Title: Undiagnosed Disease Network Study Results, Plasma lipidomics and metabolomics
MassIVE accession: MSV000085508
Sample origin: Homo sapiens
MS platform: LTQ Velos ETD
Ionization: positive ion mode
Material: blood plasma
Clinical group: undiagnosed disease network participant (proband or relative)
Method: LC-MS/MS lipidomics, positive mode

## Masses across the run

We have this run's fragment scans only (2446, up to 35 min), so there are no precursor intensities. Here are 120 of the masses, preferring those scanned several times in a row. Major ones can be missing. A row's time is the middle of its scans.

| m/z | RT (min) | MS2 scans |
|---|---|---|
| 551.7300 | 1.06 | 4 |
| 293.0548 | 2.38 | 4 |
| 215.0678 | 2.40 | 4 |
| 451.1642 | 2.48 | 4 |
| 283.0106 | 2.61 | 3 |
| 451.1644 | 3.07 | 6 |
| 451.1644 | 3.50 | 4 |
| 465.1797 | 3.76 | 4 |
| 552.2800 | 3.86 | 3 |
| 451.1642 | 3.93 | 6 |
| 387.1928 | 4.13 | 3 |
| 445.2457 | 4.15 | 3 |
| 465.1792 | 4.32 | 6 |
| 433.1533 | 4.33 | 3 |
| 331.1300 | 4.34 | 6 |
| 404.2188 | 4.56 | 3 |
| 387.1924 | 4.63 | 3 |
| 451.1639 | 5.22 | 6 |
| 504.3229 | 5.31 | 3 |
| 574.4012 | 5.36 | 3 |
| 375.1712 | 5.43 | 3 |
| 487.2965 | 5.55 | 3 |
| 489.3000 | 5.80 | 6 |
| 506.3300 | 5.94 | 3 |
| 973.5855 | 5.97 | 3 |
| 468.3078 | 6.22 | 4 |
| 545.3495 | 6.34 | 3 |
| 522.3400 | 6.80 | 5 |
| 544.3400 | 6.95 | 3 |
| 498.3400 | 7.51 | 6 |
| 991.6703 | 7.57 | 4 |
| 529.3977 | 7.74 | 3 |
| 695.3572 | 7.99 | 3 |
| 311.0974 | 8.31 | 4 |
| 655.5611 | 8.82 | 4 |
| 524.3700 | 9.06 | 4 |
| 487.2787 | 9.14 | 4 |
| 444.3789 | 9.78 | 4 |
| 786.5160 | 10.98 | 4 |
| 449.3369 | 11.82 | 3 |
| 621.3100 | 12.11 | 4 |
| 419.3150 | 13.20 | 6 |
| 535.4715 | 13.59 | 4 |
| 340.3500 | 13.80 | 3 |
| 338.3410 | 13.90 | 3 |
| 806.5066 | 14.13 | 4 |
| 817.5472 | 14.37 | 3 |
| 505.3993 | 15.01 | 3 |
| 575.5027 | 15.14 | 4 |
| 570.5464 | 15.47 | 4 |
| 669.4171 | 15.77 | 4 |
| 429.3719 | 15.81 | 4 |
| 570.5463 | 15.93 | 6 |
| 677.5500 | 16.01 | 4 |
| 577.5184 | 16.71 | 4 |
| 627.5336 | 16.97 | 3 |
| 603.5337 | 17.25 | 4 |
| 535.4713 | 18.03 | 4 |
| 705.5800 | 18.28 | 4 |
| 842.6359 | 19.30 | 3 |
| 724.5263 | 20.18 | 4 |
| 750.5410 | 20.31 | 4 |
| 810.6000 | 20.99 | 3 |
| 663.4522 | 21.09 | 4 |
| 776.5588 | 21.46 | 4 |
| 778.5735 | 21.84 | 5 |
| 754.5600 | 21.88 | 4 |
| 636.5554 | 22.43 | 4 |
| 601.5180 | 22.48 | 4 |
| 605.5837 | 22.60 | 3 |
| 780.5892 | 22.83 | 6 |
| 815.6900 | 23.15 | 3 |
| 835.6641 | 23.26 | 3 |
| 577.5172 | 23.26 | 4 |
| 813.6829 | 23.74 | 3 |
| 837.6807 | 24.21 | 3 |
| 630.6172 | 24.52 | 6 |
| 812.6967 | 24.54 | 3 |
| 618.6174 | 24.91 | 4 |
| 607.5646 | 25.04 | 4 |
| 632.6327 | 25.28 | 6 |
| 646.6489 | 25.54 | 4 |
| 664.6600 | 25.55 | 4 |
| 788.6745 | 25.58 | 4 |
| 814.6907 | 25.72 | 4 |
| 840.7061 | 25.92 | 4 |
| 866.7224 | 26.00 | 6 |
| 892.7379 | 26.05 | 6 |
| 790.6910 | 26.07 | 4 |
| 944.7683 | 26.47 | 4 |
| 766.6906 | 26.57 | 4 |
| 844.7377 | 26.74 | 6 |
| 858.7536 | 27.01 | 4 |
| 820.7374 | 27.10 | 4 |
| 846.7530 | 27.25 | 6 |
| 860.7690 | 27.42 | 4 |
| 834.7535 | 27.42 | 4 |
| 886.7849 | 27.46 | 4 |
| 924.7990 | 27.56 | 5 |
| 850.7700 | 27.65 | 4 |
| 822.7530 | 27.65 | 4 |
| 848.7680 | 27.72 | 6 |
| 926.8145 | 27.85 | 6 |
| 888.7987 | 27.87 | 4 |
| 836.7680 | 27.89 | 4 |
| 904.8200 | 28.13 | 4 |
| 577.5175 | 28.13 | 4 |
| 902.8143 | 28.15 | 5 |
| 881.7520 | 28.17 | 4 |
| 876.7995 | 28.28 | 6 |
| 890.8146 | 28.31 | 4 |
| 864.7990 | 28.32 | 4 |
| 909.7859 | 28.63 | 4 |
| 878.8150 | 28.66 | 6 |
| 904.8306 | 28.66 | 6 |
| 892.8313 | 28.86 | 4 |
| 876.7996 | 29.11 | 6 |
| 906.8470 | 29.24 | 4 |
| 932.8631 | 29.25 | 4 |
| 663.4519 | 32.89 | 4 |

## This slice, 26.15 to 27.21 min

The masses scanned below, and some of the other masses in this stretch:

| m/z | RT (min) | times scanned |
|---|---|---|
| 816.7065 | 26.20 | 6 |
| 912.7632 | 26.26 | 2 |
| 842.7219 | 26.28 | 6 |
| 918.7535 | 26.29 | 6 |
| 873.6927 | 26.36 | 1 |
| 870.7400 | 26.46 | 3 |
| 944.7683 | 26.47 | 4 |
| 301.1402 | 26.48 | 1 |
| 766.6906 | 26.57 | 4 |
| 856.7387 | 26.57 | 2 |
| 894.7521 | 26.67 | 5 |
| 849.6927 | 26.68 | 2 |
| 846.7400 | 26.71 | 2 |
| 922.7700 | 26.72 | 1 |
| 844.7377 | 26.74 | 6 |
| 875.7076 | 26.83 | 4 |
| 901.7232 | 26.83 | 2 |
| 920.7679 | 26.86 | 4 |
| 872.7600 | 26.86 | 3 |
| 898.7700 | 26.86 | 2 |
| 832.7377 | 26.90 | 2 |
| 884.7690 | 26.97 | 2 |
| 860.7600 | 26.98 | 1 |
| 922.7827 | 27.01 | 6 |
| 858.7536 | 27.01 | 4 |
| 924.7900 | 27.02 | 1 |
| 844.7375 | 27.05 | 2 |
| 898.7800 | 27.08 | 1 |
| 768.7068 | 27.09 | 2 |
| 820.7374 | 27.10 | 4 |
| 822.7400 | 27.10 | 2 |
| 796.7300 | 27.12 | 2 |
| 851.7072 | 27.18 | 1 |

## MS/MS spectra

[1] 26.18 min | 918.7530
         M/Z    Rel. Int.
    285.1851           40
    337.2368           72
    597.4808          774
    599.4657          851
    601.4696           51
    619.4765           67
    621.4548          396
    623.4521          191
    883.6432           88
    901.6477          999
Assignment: Ion formula C59H100NO6+; adduct and structure open.

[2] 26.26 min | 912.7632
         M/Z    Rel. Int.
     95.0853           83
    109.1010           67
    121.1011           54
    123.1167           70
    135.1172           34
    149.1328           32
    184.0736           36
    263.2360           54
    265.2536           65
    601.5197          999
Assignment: Tentative composition C57H102NO7+.
Peak formulas, by exact mass: m/z 601.5197 C39H69O4+; m/z 263.2360 C18H31O+; m/z 123.1167 C9H15+; m/z 121.1011 C9H13+; m/z 109.1010 C8H13+; m/z 95.0853 C7H11+

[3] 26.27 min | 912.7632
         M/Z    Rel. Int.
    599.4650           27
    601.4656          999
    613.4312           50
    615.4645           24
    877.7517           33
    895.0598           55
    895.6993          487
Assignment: Tentative composition C57H102NO7+. A better scan would help confirm this.

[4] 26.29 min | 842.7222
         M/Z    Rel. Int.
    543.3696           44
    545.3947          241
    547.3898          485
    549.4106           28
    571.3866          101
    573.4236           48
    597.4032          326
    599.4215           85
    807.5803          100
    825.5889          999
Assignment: Tentative composition C53H96NO6+. A better scan would help confirm this. Some main peaks are unassigned, so the spectrum may be mixed.

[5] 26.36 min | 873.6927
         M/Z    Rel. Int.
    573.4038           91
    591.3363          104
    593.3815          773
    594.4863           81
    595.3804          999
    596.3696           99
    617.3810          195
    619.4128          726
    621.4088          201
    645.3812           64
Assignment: Tentative composition C55H94NaO6+. A better scan would help confirm this.

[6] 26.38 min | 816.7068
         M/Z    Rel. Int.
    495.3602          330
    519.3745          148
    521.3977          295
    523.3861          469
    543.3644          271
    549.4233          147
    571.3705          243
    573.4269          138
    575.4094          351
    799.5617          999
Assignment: Tentative composition C51H94NO6+. A better scan would help confirm this. Some main peaks are unassigned, so the spectrum may be mixed.

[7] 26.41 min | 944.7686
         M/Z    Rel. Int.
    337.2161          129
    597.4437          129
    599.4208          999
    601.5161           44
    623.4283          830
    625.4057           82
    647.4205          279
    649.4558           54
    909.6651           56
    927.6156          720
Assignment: Tentative composition C61H102NO6+.

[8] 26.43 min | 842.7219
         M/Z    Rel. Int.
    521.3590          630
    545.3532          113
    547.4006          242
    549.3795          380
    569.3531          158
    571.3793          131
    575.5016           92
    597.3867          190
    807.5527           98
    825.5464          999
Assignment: Tentative composition C53H96NO6+. Some main peaks are unassigned, so the spectrum may be mixed.

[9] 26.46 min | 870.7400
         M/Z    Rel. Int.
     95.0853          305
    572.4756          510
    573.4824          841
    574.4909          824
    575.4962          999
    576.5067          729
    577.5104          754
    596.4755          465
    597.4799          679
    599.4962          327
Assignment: Low-mass fragments fit 95.0853 C7H11+.

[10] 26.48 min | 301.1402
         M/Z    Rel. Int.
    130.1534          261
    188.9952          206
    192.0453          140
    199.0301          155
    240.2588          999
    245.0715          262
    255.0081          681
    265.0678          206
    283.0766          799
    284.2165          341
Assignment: Ion formula C16H22NaO4+; adduct and structure open. Another ion of the same compound would help confirm this.

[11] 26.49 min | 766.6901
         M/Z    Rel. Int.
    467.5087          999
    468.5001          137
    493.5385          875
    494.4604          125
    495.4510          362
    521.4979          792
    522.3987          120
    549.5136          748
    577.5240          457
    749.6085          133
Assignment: Ion formula C47H92NO6+; adduct and structure open. A better scan would help confirm this.

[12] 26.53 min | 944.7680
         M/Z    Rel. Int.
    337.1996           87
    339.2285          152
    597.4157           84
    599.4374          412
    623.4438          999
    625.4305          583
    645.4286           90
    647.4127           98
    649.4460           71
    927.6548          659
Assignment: Tentative composition C61H102NO6+. A better scan would help confirm this. Some main peaks are unassigned, so the spectrum may be mixed.

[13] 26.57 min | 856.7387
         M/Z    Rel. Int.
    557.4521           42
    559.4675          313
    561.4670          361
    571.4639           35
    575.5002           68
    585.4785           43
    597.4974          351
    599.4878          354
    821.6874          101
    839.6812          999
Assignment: Tentative composition C54H98NO6+. Some main peaks are unassigned, so the spectrum may be mixed.

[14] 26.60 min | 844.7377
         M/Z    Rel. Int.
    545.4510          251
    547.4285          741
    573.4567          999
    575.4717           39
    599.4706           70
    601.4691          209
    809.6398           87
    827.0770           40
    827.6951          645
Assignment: Tentative composition C53H98NO6+.

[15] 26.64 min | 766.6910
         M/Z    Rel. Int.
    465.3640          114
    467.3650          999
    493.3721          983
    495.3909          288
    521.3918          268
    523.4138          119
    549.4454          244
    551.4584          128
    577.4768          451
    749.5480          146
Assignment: Ion formula C47H92NO6+; adduct and structure open. A better scan would help confirm this. Some main peaks are unassigned, so the spectrum may be mixed.

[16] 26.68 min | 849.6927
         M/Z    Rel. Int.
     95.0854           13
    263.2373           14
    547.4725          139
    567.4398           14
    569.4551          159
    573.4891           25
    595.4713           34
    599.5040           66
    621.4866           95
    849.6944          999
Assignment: Tentative composition C53H94NaO6+.
Peak formulas, by exact mass: m/z 849.6944 C53H94NaO6+ (precursor); m/z 621.4866 C39H66NaO4+; m/z 599.5040 C39H67O4+; m/z 573.4891 C37H65O4+; m/z 547.4725 C35H63O4+; m/z 263.2373 C18H31O+; m/z 95.0854 C7H11+

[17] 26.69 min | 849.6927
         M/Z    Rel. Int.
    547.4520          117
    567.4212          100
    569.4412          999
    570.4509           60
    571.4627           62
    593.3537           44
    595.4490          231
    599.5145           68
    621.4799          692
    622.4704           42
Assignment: Ion formula C53H94NaO6+; adduct and structure open. A better scan would help confirm this.

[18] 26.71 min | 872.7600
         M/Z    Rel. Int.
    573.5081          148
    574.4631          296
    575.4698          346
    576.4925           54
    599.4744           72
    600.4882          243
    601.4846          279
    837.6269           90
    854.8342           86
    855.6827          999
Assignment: Ion formula C55H100NO6+; adduct and structure open. What was isolated is the M+2 isotope of that ion.

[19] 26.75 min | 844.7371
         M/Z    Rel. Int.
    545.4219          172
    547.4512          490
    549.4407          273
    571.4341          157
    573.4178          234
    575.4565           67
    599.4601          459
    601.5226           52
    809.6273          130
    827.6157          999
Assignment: Tentative composition C53H98NO6+. Some main peaks are unassigned, so the spectrum may be mixed.

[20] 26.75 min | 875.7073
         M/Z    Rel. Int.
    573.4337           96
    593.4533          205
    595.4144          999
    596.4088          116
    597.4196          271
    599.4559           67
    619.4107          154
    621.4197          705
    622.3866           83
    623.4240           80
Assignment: Ion formula C55H96NaO6+; adduct and structure open. A better scan would help confirm this.

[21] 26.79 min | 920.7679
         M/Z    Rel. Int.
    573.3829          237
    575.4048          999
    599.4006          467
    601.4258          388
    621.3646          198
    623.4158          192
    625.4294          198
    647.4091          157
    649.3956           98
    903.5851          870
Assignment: Tentative composition C59H102NO6+. Some main peaks are unassigned, so the spectrum may be mixed.

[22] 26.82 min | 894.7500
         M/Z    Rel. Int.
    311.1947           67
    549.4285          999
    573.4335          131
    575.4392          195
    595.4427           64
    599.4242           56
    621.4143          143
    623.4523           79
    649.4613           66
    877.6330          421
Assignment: Tentative composition C57H100NO6+.
Peak formulas, by exact mass: m/z 549.4285 C37H57O3+

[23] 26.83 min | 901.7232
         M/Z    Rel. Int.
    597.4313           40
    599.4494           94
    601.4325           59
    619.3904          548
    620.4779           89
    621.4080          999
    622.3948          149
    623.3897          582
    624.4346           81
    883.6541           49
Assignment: Ion formula C57H98NaO6+; adduct and structure open. A better scan would help confirm this.

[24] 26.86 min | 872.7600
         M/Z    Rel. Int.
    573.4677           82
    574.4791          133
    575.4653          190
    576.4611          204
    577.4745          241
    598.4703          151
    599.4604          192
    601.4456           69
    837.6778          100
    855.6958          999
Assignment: Ion formula C55H100NO6+; adduct and structure open. What was isolated is the M+2 isotope of that ion.

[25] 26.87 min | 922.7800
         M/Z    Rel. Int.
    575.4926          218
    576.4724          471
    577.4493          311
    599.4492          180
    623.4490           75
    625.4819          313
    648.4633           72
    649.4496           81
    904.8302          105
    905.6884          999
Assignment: Tentative composition C59H104NO6+. A better scan would help confirm this.

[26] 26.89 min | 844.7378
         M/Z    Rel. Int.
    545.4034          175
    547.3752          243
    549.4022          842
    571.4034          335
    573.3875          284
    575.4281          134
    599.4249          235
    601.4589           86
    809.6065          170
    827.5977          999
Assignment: Ion formula C53H98NO6+; adduct and structure open. A better scan would help confirm this. Some main peaks are unassigned, so the spectrum may be mixed.

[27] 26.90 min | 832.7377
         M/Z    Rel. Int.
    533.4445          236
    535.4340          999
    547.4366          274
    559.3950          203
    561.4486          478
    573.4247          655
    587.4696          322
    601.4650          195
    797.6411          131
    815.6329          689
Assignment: Tentative composition C52H98NO6+. Some main peaks are unassigned, so the spectrum may be mixed.

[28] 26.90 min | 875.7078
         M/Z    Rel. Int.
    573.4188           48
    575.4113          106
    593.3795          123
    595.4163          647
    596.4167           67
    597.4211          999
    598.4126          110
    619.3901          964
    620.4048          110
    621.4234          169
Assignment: Ion formula C55H96NaO6+; adduct and structure open. A better scan would help confirm this. Some main peaks are unassigned, so the spectrum may be mixed.

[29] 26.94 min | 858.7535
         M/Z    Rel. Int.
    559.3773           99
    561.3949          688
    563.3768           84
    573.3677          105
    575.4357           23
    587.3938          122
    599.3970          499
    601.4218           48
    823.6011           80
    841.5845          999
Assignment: Tentative composition C54H100NO6+. Some main peaks are unassigned, so the spectrum may be mixed.

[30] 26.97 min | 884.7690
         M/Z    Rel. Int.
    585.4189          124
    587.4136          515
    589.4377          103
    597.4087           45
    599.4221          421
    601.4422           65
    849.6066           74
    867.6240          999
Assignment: Tentative composition C56H102NO6+. Some main peaks are unassigned, so the spectrum may be mixed.

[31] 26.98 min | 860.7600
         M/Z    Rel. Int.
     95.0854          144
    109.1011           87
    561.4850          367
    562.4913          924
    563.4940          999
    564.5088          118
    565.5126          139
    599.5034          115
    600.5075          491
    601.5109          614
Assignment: Ion formula C54H100NO6+; adduct and structure open. What was isolated is the M+2 isotope of that ion.

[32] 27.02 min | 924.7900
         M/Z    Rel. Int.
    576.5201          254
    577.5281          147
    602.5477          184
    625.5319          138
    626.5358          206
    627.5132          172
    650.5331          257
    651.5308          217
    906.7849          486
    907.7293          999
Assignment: Tentative composition C59H104NO6+. What was isolated is the M+2 isotope of that ion.

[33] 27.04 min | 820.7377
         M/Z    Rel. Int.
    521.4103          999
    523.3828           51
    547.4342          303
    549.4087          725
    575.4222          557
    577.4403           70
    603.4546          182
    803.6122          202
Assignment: Tentative composition C51H98NO6+. A better scan would help confirm this. Some main peaks are unassigned, so the spectrum may be mixed.

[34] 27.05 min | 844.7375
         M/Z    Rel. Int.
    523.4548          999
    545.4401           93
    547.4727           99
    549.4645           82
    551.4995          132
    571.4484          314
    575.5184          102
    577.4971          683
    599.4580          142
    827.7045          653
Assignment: Ion formula C53H98NO6+; adduct and structure open.

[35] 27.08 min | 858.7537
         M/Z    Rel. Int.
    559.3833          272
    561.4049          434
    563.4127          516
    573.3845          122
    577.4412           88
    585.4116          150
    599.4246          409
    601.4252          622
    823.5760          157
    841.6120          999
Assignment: Tentative composition C54H100NO6+. Some main peaks are unassigned, so the spectrum may be mixed.

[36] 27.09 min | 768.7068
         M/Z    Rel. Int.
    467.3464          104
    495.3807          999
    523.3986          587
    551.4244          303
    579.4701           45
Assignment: Tentative composition C47H94NO6+. Some main peaks are unassigned, so the spectrum may be mixed.

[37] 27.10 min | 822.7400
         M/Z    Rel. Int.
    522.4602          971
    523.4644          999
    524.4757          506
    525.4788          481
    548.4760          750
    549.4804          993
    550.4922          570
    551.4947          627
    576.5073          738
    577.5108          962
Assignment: Unknown.

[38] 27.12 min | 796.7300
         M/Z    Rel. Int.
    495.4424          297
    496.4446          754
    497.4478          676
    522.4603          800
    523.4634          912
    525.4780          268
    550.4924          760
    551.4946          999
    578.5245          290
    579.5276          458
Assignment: Tentative composition C49H96NO6+. What was isolated is the M+2 isotope of that ion.

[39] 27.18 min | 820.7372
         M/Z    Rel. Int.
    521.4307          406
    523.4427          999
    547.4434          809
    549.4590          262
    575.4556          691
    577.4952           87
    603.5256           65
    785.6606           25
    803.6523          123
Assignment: Ion formula C51H98NO6+; adduct and structure open. A better scan would help confirm this. Some main peaks are unassigned, so the spectrum may be mixed.

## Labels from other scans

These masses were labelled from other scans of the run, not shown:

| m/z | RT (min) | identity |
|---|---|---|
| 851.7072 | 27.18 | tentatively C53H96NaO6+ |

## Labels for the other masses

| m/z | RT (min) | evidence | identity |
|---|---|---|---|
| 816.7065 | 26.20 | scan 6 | tentatively C51H94NO6+ (the spectrum may be mixed) |
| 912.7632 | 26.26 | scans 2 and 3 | tentatively C57H102NO7+ |
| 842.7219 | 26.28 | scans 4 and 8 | tentatively C53H96NO6+ (the spectrum may be mixed) |
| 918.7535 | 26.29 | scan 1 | probably C59H100NO6+ |
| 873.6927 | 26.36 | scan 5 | tentatively C55H94NaO6+ |
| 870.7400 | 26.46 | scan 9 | unlabelled |
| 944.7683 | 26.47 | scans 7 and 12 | tentatively C61H102NO6+ |
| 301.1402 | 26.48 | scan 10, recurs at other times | probably C16H22NaO4+ (perhaps background, or a peak's tail) |
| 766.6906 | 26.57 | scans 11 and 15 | probably C47H92NO6+ |
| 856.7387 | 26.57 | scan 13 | tentatively C54H98NO6+ (the spectrum may be mixed) |
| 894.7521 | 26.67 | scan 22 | tentatively C57H100NO6+ |
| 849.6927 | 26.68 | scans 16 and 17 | tentatively C53H94NaO6+ |
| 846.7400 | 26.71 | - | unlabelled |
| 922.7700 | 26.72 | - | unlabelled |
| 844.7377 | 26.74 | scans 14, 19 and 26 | tentatively C53H98NO6+ |
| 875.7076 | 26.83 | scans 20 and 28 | probably C55H96NaO6+ |
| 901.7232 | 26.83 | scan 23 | probably C57H98NaO6+ |
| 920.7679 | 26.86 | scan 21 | tentatively C59H102NO6+ (the spectrum may be mixed) |
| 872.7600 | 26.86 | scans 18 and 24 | perhaps an isotope peak of C55H100NO6+ |
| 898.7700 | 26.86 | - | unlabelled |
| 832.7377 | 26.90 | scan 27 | tentatively C52H98NO6+ (the spectrum may be mixed) |
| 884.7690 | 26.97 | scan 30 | tentatively C56H102NO6+ (the spectrum may be mixed) |
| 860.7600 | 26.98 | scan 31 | perhaps an isotope peak of C54H100NO6+ |
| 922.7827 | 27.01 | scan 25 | tentatively C59H104NO6+ |
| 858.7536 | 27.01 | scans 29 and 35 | tentatively C54H100NO6+ (the spectrum may be mixed) |
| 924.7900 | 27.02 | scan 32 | perhaps an isotope peak of C59H104NO6+ |
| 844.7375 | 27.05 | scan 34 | probably C53H98NO6+ |
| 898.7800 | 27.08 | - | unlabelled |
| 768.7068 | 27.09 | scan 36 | tentatively C47H94NO6+ (the spectrum may be mixed) |
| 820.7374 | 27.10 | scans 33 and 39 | tentatively C51H98NO6+ (the spectrum may be mixed) |
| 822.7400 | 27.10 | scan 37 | unlabelled |
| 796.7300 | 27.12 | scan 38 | perhaps an isotope peak of C49H96NO6+ |